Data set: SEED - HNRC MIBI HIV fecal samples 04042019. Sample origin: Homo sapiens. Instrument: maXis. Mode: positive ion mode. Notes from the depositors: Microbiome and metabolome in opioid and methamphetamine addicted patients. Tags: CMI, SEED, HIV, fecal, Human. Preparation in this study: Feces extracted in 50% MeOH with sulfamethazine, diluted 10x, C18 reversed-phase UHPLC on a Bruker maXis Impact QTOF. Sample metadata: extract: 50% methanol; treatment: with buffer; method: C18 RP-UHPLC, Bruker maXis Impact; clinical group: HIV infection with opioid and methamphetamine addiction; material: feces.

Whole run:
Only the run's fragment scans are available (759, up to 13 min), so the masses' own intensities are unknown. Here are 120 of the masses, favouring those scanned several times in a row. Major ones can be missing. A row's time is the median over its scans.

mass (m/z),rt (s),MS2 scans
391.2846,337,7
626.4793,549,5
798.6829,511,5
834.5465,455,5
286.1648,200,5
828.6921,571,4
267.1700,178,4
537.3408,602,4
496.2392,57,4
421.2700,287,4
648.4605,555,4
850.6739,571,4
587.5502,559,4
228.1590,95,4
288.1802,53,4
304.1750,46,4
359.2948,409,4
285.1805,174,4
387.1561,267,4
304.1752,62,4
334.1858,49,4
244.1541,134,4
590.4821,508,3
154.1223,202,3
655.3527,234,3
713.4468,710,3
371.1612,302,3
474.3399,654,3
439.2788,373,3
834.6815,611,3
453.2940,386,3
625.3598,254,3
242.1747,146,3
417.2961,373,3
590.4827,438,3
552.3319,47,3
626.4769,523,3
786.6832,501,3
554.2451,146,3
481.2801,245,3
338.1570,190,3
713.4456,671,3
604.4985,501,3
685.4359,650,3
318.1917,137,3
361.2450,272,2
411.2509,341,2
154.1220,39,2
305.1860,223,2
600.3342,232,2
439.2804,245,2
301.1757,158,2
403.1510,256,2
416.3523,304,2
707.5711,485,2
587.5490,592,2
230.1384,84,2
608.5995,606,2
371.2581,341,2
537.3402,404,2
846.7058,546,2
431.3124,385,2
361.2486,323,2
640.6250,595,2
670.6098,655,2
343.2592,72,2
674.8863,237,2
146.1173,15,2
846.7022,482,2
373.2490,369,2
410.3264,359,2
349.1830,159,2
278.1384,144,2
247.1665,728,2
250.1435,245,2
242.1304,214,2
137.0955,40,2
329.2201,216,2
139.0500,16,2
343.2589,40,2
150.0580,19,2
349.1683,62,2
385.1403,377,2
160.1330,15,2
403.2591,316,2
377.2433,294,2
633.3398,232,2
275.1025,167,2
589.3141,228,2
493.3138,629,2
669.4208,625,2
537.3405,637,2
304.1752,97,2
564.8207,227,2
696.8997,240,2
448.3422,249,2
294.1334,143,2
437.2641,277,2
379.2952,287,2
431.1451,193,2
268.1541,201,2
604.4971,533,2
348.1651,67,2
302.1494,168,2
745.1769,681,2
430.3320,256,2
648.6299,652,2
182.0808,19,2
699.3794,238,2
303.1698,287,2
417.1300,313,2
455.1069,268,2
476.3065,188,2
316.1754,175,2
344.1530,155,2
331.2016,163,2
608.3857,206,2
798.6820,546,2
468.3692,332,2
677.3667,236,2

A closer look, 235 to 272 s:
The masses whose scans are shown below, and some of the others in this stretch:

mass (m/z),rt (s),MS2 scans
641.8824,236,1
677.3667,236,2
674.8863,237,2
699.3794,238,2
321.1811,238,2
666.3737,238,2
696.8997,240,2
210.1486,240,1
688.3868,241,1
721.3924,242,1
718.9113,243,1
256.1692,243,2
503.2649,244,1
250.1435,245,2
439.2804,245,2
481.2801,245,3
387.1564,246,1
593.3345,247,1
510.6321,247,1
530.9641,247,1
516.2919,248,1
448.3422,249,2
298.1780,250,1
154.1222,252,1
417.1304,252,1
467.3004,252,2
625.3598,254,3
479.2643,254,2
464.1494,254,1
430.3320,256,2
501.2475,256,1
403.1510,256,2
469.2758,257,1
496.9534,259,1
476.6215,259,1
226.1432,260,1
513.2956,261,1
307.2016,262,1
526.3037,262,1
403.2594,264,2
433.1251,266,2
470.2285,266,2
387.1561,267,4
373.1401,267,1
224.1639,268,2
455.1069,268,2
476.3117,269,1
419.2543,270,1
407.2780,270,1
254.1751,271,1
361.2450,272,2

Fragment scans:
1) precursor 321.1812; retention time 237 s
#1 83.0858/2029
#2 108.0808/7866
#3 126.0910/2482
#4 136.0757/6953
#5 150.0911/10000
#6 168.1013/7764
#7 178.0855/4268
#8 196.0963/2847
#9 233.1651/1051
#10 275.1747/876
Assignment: The ion is C17H25N2O4+. Confidence 1.00.
Assigned peaks:
- 275.1747 = C16H23N2O2+
- 233.1651 = C14H21N2O+
- 196.0963 = C10H14NO3+
- 178.0855 = C10H12NO2+
- 168.1013 = C9H14NO2+
- 150.0911 = C9H12NO+
- 136.0757 = C8H10NO+
- 126.0910 = C7H12NO+
- 108.0808 = C7H10N+
- 83.0858 = C6H11+

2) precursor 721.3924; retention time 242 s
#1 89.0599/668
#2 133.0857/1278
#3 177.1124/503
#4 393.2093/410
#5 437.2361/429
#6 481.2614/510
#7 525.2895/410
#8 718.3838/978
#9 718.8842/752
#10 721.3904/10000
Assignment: Low-mass fragments fit 133.0857 C6H13O3+, 89.0599 C4H9O2+.

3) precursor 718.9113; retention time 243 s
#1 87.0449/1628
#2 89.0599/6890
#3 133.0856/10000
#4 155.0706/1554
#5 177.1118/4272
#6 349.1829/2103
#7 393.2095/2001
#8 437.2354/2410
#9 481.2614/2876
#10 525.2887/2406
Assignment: Low-mass fragments fit 155.0706 C8H11O3+, 89.0599 C4H9O2+.

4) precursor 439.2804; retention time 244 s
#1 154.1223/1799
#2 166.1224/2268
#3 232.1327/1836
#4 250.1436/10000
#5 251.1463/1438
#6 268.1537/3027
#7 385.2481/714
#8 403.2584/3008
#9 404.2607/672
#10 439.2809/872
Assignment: Mass differences fit 2 H2O to 403.2584. Low-mass fragments fit 166.1224 C10H16NO+, 154.1223 C9H16NO+.

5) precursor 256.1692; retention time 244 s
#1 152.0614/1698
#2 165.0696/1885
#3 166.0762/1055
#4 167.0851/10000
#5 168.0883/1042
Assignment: The ion is C17H22NO+. Confidence 1.00. Likely class: Benzene and substituted derivatives.
Assigned peaks:
- 167.0851 = C13H11+
- 152.0614 = C12H8+•

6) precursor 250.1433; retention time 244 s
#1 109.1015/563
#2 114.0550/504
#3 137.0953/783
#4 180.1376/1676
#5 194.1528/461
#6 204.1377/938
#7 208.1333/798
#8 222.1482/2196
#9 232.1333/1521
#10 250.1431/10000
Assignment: The ion is C14H20NO3+. Confidence 0.99.
Assigned peaks:
- 250.1431 = precursor
- 232.1333 = C14H18NO2+
- 222.1482 = C13H20NO2+
- 208.1333 = C12H18NO2+
- 204.1377 = C13H18NO+
- 194.1528 = C12H20NO+
- 180.1376 = C11H18NO+
- 137.0953 = C9H13O+
- 114.0550 = C5H8NO2+
- 109.1015 = C8H13+

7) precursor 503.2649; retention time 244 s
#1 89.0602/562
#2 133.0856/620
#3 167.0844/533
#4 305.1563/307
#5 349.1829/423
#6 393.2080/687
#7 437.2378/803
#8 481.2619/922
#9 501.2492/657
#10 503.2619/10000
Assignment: Low-mass fragments fit 89.0602 C4H9O2+.

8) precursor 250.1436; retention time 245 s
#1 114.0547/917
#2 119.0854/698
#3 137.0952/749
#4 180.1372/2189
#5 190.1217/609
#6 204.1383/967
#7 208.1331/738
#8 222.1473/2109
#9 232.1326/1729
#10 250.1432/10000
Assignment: The ion is C14H20NO3+. Confidence 0.99.
Assigned peaks:
- 250.1432 = precursor
- 232.1326 = C14H18NO2+
- 208.1331 = C12H18NO2+
- 204.1383 = C13H18NO+
- 190.1217 = C12H16NO+
- 180.1372 = C11H18NO+
- 137.0952 = C9H13O+
- 119.0854 = C9H11+
- 114.0547 = C5H8NO2+

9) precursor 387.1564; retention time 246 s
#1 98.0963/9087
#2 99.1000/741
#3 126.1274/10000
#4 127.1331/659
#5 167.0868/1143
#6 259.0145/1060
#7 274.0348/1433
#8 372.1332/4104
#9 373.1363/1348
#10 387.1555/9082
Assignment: Ion C21H27N2OS2+, likely [M+H]+ of C21H26N2OS2; structure open. Confidence 0.93. Likely class: Benzothiazines.
Assigned peaks:
- 387.1555 = precursor
- 372.1332 = C20H24N2OS2+•
- 274.0348 = C14H12NOS2+
- 126.1274 = C8H16N+
- 98.0963 = C6H12N+

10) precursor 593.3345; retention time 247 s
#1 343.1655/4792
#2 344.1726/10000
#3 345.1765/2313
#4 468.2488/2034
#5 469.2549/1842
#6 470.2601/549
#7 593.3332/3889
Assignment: Ion C33H45N4O6+, likely [M+H]+ of C33H44N4O6; structure open. Confidence 0.73.
Assigned peaks:
- 593.3332 = precursor
- 469.2549 = C26H35N3O5+•
- 468.2488 = C26H34N3O5+
- 344.1726 = C19H24N2O4+•
- 343.1655 = C19H23N2O4+
Chance of each structure for C33H44N4O6 [M+H]+:
- CCC1=C(C)C(Cc2[nH]c(C=C3N=C(CC4NC(=O)C(C)C4CC)C(C)=C3CCC(=O)O)c(CCC(=O)O)c2C)NC1=O (in silico), p=16%
- something else, p=84%

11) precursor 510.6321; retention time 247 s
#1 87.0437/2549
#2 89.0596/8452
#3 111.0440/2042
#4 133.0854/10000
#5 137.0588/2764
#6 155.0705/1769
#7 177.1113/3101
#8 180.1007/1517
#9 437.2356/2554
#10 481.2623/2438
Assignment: Low-mass fragments fit 155.0705 C8H11O3+, 111.0440 C6H7O2+, 89.0596 C4H9O2+, 87.0437 C4H7O2+.

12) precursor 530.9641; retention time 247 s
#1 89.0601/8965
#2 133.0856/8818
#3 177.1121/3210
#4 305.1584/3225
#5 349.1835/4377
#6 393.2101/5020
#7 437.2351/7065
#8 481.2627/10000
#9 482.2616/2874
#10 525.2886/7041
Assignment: Low-mass fragments fit 133.0856 C6H13O3+, 89.0601 C4H9O2+.

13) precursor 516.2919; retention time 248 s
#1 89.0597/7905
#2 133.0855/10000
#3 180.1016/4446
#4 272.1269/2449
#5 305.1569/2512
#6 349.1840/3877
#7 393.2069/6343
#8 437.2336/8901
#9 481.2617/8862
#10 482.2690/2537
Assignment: Low-mass fragments fit 89.0597 C4H9O2+.

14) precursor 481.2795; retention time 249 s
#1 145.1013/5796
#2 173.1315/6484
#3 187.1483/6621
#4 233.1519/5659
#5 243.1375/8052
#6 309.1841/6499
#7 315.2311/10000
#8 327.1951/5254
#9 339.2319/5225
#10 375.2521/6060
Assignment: Best ion formula, uncertain: C26H41O8+. Confidence 0.76.
Assigned peaks:
- 375.2521 = C23H35O4+
- 339.2319 = C23H31O2+
- 315.2311 = C21H31O2+
- 243.1375 = C16H19O2+
- 187.1483 = C14H19+
- 173.1315 = C13H17+
- 145.1013 = C11H13+

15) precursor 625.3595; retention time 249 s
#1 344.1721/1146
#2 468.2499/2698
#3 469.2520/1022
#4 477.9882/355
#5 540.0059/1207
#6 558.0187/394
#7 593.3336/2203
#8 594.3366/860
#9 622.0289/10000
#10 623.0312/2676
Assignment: The ion is C34H49N4O7+. A better scan would help confirm this. Some main peaks are unassigned, so the spectrum may be mixed.

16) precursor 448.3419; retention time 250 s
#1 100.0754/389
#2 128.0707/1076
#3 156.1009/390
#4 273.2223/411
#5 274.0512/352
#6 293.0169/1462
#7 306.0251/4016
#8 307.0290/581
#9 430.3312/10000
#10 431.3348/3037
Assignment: The ion is C27H46NO4+. A better scan would help confirm this. Confidence 0.98.
Assigned peaks:
- 430.3312 = C27H44NO3+
- 273.2223 = C19H29O+
- 128.0707 = C6H10NO2+

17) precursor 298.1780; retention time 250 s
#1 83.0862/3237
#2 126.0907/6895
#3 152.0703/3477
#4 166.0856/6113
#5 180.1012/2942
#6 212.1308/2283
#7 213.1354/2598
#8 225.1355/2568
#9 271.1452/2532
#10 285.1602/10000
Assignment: Low-mass fragments fit 152.0703 C8H10NO2+, 83.0862 C6H11+.

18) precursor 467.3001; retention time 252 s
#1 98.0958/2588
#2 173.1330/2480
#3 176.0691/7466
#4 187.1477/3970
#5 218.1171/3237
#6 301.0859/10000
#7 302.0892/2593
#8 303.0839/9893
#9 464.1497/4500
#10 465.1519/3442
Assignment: Best ion formula, uncertain: C27H39N4O3+. A better scan would help confirm this. Confidence 0.56.
Assigned peaks:
- 218.1171 = C13H16NO2+
- 187.1477 = C14H19+
- 176.0691 = C8H8N4O+•
- 173.1330 = C13H17+
- 98.0958 = C6H12N+
Chance of each structure for C27H38N4O3 [M+H]+:
- CC(C)C(C(=O)NC(Cc1ccccc1)CC(O)C(N)Cc1ccccc1)N1CCCNC1=O, p=30%
- something else, p=70%

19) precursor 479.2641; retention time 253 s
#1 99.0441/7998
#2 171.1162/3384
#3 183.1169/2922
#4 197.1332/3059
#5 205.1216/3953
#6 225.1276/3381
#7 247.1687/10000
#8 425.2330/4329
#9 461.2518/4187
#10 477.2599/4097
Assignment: Ion C26H39O8+, likely [M+H]+ of C26H38O8; structure open. Confidence 0.81.
Assigned peaks:
- 461.2518 = C26H37O7+
- 425.2330 = C26H33O5+
- 247.1687 = C16H23O2+
- 225.1276 = C16H17O+
- 205.1216 = C13H17O2+
- 183.1169 = C14H15+
- 171.1162 = C13H15+
- 99.0441 = C5H7O2+
Chance of each structure for C26H38O8 [M+H]+:
- C=C1CC2C(C)(CCC(=O)O)C(C(C)(C)O)CCC2(C)C2C(=O)OC(C)(C(=O)OC)C(=O)C12C, p=18%
- C=C1CC2C(C)(CCC(=O)O)C(C(C)(C)O)CCC2(C)C2(C(=O)OC)C(=O)C(C)(O)C(=O)C12C, p=4%
- something else, p=78%

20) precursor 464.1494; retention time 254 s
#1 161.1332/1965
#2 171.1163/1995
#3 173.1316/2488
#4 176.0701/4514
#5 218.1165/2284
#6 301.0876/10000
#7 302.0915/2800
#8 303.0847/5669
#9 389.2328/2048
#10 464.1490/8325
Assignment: Tentatively O=C1CCc2ccc(OCCCCN3CCN(c4ccc(O)c(Cl)c4Cl)CC3)cc2N1 (C23H27Cl2N3O3, [M+H]+). A better scan would help confirm this. Confidence 0.51.
Assigned peaks:
- 464.1490 = precursor
- 301.0876 = C14H19Cl2N2O+
- 218.1165 = C13H16NO2+
- 176.0701 = C10H10NO2+
- 173.1316 = C13H17+
- 171.1163 = C13H15+
- 161.1332 = C12H17+
Chance of each structure for C23H27Cl2N3O3 [M+H]+:
- O=C1CCc2ccc(OCCCCN3CCN(c4ccc(O)c(Cl)c4Cl)CC3)cc2N1, p=51%
- O=C1CCc2ccc(OCCCCN3CC[N+]([O-])(c4cccc(Cl)c4Cl)CC3)cc2N1, p=5%
- O=C1CCc2ccc(OCCCC[N+]3([O-])CCN(c4cccc(Cl)c4Cl)CC3)cc2N1, p=4%
- something else, p=40%

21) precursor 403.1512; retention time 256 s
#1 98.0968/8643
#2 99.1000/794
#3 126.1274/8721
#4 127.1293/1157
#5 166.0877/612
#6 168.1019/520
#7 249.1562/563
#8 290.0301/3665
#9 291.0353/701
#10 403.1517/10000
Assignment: Ion C21H27N2O2S2+, likely [M+H]+ of C21H26N2O2S2; structure open. Confidence 0.86.
Assigned peaks:
- 403.1517 = precursor
- 290.0301 = C14H12NO2S2+
- 168.1019 = C9H14NO2+
- 126.1274 = C8H16N+
- 98.0968 = C6H12N+
Chance of each structure for C21H26N2O2S2 [M+H]+:
- Sulforidazine, CN1CCCCC1CCN1c2ccccc2Sc2ccc(S(C)(=O)=O)cc21, p=21%
- CN1CCCCC1CCN1c2ccccc2S(=O)c2ccc(S(C)=O)cc21, p=5%
- something else, p=74%

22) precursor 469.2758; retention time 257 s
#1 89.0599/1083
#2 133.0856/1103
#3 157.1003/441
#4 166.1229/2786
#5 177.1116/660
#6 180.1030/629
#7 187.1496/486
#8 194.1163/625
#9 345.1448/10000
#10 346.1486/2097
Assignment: Low-mass fragments fit 166.1229 C10H16NO+, 89.0599 C4H9O2+.

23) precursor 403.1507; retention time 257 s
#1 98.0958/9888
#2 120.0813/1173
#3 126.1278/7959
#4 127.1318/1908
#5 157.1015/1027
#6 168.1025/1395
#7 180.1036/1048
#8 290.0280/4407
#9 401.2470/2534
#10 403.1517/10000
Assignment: Tentatively Sulforidazine, CN1CCCCC1CCN1c2ccccc2Sc2ccc(S(C)(=O)=O)cc21 (C21H26N2O2S2, [M+H]+). Confidence 0.58. Likely class: Benzothiazines.
Assigned peaks:
- 403.1517 = precursor
- 168.1025 = C9H14NO2+
- 157.1015 = C12H13+
- 126.1278 = C8H16N+
- 120.0813 = C8H10N+
- 98.0958 = C6H12N+
Chance of each structure for C21H26N2O2S2 [M+H]+:
- Sulforidazine, CN1CCCCC1CCN1c2ccccc2Sc2ccc(S(C)(=O)=O)cc21, p=58%
- CN1CCCCC1CCN1c2ccccc2Sc2cc(S(C)(=O)=O)ccc21, p=4%
- CN1CCCCC1CCN1c2ccccc2S(=O)c2ccc(S(C)=O)cc21, p=3%
- something else, p=35%

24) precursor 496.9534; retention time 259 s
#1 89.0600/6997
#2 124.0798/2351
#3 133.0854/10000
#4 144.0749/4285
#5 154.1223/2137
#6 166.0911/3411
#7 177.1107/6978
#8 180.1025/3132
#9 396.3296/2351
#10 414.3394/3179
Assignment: Low-mass fragments fit 154.1223 C9H16NO+, 89.0600 C4H9O2+.

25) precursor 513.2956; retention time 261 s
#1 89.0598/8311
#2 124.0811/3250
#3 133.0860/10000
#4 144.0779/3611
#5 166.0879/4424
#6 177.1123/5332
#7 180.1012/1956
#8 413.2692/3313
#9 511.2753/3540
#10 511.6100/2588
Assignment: Low-mass fragments fit 133.0860 C6H13O3+, 89.0598 C4H9O2+.

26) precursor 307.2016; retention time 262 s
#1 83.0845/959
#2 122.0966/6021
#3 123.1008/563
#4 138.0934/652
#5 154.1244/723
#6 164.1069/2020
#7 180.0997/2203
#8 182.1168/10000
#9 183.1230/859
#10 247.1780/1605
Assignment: Formula candidates: C17H27N2O3+, score 0.56. If right, neutral C17H26N2O3, [M+H]+. Assuming C17H27N2O3+: assigned product ions: 182.1168 C10H16NO2+, 164.1069 C10H14NO+, 122.0966 C8H12N+, 83.0845 C6H11+.

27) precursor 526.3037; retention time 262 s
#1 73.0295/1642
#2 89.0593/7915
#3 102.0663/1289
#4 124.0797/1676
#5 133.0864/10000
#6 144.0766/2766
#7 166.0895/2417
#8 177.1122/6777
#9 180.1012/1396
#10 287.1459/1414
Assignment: Low-mass fragments fit 144.0766 C5H10N3O2+, 133.0864 C6H13O3+, 89.0593 C4H9O2+.

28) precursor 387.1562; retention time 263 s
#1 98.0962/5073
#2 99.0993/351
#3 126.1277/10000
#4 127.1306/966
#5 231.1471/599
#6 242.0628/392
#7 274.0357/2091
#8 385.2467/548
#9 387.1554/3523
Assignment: Ion C21H27N2OS2+, likely [M+H]+ of C21H26N2OS2; structure open. Confidence 0.97.
Assigned peaks:
- 387.1554 = precursor
- 274.0357 = C14H12NOS2+
- 126.1277 = C8H16N+
- 98.0962 = C6H12N+

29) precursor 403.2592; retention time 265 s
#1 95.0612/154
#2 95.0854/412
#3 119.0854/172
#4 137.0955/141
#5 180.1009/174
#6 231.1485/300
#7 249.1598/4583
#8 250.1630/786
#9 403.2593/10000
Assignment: Formula candidates: C23H35N2O4+, score 0.79. If right, neutral C23H34N2O4, [M+H]+. Assuming C23H35N2O4+: assigned ions: 249.1598 C14H21N2O2+, 231.1485 C14H19N2O+, 95.0854 C7H11+.

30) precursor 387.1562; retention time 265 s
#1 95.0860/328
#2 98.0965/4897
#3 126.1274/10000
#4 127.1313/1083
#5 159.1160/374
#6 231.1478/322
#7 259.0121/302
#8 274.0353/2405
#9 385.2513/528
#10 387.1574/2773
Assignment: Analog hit: Thioridazine | CSc1ccc2c(c1)N(CCC1CCCCN1C)c1ccccc1S2 | [M+H]+ | delta +15.9949 | +O. Likely C21H26N2OS2, observed as [M+H]+. The link is tentative.
Assigned peaks:
- 387.1574 = precursor
- 274.0353 = C14H12NOS2+
- 126.1274 = C8H16N+
- 98.0965 = C6H12N+

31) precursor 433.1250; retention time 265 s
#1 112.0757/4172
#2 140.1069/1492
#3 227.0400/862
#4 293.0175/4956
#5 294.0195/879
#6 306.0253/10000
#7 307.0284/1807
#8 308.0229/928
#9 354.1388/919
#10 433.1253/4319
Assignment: Tentatively CN1C(=O)CCCC1CCN1c2ccccc2S(=O)c2ccc(S(C)(=O)=O)cc21 or a related isomer (C21H24N2O4S2, [M+H]+). Confidence 0.51. Likely class: Benzothiazines.
Assigned peaks:
- 433.1253 = precursor
- 306.0253 = C14H12NO3S2+
- 293.0175 = C13H11NO3S2+•
- 227.0400 = C7H15O4S2+
- 140.1069 = C8H14NO+
- 112.0757 = C6H10NO+
Chance of each structure for C21H24N2O4S2 [M+H]+:
- CN1C(=O)CCCC1CCN1c2ccccc2S(=O)c2ccc(S(C)(=O)=O)cc21, p=7%
- CN1C(=O)CCCC1CCN1c2ccc(O)cc2Sc2ccc(S(C)(=O)=O)cc21 (in silico), p=5%
- something else, p=88%

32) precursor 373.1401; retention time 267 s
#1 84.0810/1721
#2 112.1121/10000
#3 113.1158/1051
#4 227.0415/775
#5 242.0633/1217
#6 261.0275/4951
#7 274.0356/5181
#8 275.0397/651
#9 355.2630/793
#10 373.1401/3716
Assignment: Ion C20H25N2OS2+, likely [M+H]+ of C20H24N2OS2; structure open. Confidence 0.80. Likely class: Benzothiazines.
Assigned peaks:
- 373.1401 = precursor
- 274.0356 = C14H12NOS2+
- 261.0275 = C13H11NOS2+•
- 242.0633 = C14H12NOS+
- 112.1121 = C7H14N+
- 84.0810 = C5H10N+
Chance of each structure for C20H24N2OS2 [M+H]+:
- 2-methylsulfinyl-10-(2-piperidin-2-ylethyl)phenothiazine, CS(=O)c1ccc2c(c1)N(CCC1CCCCN1)c1ccccc1S2, p=12%
- CSc1ccc2c(c1)N(CCC1CCCCN1)c1c(O)cccc1S2 (in silico), p=6%
- CSc1ccc2c(c1)N(CCC1CCCCN1)c1cc(O)ccc1S2 (in silico), p=6%
- 2-methylsulfinyl-10-(2-piperidin-4-ylethyl)phenothiazine, CS(=O)c1ccc2c(c1)N(CCC1CCNCC1)c1ccccc1S2, p=4%
- something else, p=72%

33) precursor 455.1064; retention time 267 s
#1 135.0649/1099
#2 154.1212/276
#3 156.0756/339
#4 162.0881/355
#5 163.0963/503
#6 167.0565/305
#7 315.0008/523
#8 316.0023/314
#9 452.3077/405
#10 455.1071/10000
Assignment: Appears at about the same time as scan 31, and together they fit one molecule, C21H24N2O4S2, as [M+H]+ there and [M+Na]+ here. The ion is then C21H24N2NaO4S2+.
Assigned peaks:
- 455.1071 = precursor
- 315.0008 = C15H9NO3S2+•
- 167.0565 = C6H15OS2+
- 163.0963 = C7H15O4+
- 162.0881 = C8H13NNaO+
- 135.0649 = C5H11O4+

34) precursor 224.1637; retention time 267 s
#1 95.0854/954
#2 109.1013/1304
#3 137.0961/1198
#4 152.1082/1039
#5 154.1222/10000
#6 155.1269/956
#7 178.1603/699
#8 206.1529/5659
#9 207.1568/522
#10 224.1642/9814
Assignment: Ion C13H22NO2+, likely [M+H]+ of C13H21NO2; structure open. Confidence 0.97.
Assigned peaks:
- 224.1642 = precursor
- 206.1529 = C13H20NO+
- 154.1222 = C9H16NO+
- 137.0961 = C9H13O+
- 109.1013 = C8H13+
- 95.0854 = C7H11+

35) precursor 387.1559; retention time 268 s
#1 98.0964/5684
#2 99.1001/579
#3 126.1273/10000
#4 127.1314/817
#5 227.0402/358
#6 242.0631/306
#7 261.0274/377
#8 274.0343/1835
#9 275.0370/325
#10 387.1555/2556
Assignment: Ion C21H27N2OS2+, likely [M+H]+ of C21H26N2OS2; structure open. Confidence 0.99.
Assigned peaks:
- 387.1555 = precursor
- 274.0343 = C14H12NOS2+
- 126.1273 = C8H16N+
- 98.0964 = C6H12N+

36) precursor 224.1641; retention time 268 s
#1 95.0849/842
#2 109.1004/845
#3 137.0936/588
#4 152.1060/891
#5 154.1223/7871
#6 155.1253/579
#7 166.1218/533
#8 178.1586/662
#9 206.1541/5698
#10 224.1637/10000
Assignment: Ion C13H22NO2+, likely [M+H]+ of C13H21NO2; structure open. Confidence 0.96. Likely class: Azaspirodecane derivatives.
Assigned peaks:
- 224.1637 = precursor
- 206.1541 = C13H20NO+
- 178.1586 = C12H20N+
- 166.1218 = C10H16NO+
- 154.1223 = C9H16NO+
- 152.1060 = C9H14NO+
- 109.1004 = C8H13+
- 95.0849 = C7H11+

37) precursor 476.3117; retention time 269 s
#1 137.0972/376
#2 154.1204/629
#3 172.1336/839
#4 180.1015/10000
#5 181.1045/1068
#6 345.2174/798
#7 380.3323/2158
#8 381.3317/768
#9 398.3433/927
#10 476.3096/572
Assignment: Best ion formula, uncertain: C26H42N3O5+. Confidence 0.84.
Assigned peaks:
- 476.3096 = precursor
- 345.2174 = C20H29N2O3+
- 180.1015 = C10H14NO2+
- 172.1336 = C9H18NO2+

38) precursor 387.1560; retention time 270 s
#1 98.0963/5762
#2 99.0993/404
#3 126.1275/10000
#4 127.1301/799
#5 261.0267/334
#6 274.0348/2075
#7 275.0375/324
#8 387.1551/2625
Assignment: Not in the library, but it fragments like Thioridazine (CSc1ccc2c(c1)N(CCC1CCCCN1C)c1ccccc1S2) offset by +15.9949 = +O. That gives C21H26N2OS2 ([M+H]+). Most simply an extra oxygen (hydroxylated or oxidized form), position undetermined.
Assigned peaks:
- 387.1551 = precursor
- 274.0348 = C14H12NOS2+
- 126.1275 = C8H16N+
- 98.0963 = C6H12N+

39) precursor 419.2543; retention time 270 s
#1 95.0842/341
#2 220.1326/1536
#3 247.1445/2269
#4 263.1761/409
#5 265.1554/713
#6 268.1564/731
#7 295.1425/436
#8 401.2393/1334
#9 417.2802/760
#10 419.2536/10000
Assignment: Unassigned.

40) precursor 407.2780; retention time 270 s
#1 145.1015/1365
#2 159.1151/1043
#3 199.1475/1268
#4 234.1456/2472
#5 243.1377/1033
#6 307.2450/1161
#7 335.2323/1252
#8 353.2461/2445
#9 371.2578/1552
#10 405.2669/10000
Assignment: The ion is C24H39O5+.

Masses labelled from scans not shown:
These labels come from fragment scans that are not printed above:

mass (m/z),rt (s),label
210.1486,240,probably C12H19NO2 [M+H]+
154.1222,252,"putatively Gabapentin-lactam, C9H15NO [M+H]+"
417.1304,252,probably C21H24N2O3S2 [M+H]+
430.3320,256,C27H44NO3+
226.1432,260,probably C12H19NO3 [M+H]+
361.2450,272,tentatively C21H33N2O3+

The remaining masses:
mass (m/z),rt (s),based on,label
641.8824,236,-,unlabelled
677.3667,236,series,"probably a PEG-type polymer or detergent, one of a series 44.026 Da apart in neutral mass"
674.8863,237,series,"probably a PEG-type polymer or detergent, one of a series 44.026 Da apart in neutral mass"
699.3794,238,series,"probably a PEG-type polymer or detergent, one of a series 44.026 Da apart in neutral mass"
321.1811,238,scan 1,C17H25N2O4+
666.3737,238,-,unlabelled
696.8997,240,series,"probably a PEG-type polymer or detergent, one of a series 44.026 Da apart in neutral mass"
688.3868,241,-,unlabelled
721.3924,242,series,"probably a PEG-type polymer or detergent, one of a series 44.026 Da apart in neutral mass"
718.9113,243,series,"probably a PEG-type polymer or detergent, one of a series 44.026 Da apart in neutral mass"
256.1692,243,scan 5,C17H22NO+
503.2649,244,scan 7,unlabelled
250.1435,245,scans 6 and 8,C14H20NO3+
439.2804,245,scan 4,unlabelled
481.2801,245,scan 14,tentatively C26H41O8+
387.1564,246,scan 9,probably C21H26N2OS2 [M+H]+
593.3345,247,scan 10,probably C33H44N4O6 [M+H]+
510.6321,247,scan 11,unlabelled
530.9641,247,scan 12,unlabelled
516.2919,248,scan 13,unlabelled
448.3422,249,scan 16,probably C27H46NO4+
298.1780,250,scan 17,unlabelled
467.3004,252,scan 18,tentatively C27H39N4O3+
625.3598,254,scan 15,probably C34H49N4O7+ (the spectrum may be mixed)
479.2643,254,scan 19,probably C26H38O8 [M+H]+
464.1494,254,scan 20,"tentatively O=C1CCc2ccc(OCCCCN3CCN(c4ccc(O)c(Cl)c4Cl)CC3)cc2N1, C23H27Cl2N3O3 [M+H]+"
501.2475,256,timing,probably [M+Na]+ of the molecule that gives 479.2643 (C26H38O8)
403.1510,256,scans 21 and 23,"tentatively Sulforidazine, C21H26N2O2S2 [M+H]+"
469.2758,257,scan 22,unlabelled
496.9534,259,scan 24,unlabelled
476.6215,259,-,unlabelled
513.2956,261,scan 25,unlabelled
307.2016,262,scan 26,unlabelled
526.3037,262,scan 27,unlabelled
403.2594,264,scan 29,unlabelled
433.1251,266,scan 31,"tentatively CN1C(=O)CCCC1CCN1c2ccccc2S(=O)c2ccc(S(C)(=O)=O)cc21 or an isomer, C21H24N2O4S2 [M+H]+"
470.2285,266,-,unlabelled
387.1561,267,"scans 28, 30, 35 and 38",probably C21H26N2OS2 [M+H]+
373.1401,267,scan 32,probably C20H24N2OS2 [M+H]+
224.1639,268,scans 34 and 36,probably C13H21NO2 [M+H]+
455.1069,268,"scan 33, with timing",probably [M+Na]+ of the molecule that gives 433.1251 (C21H24N2O4S2)
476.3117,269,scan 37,tentatively C26H42N3O5+
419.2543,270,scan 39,unlabelled
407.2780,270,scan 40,probably C24H39O5+
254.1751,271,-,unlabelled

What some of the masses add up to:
- At 254 s, 2 masses probably come from one molecule, C26H38O8: 479.2643 [M+H]+ and 501.2475 [M+Na]+.
- At 266 s, 2 masses probably come from one molecule, tentatively CN1C(=O)CCCC1CCN1c2ccccc2S(=O)c2ccc(S(C)(=O)=O)cc21 or an isomer (C21H24N2O4S2): 433.1251 [M+H]+ and 455.1069 [M+Na]+.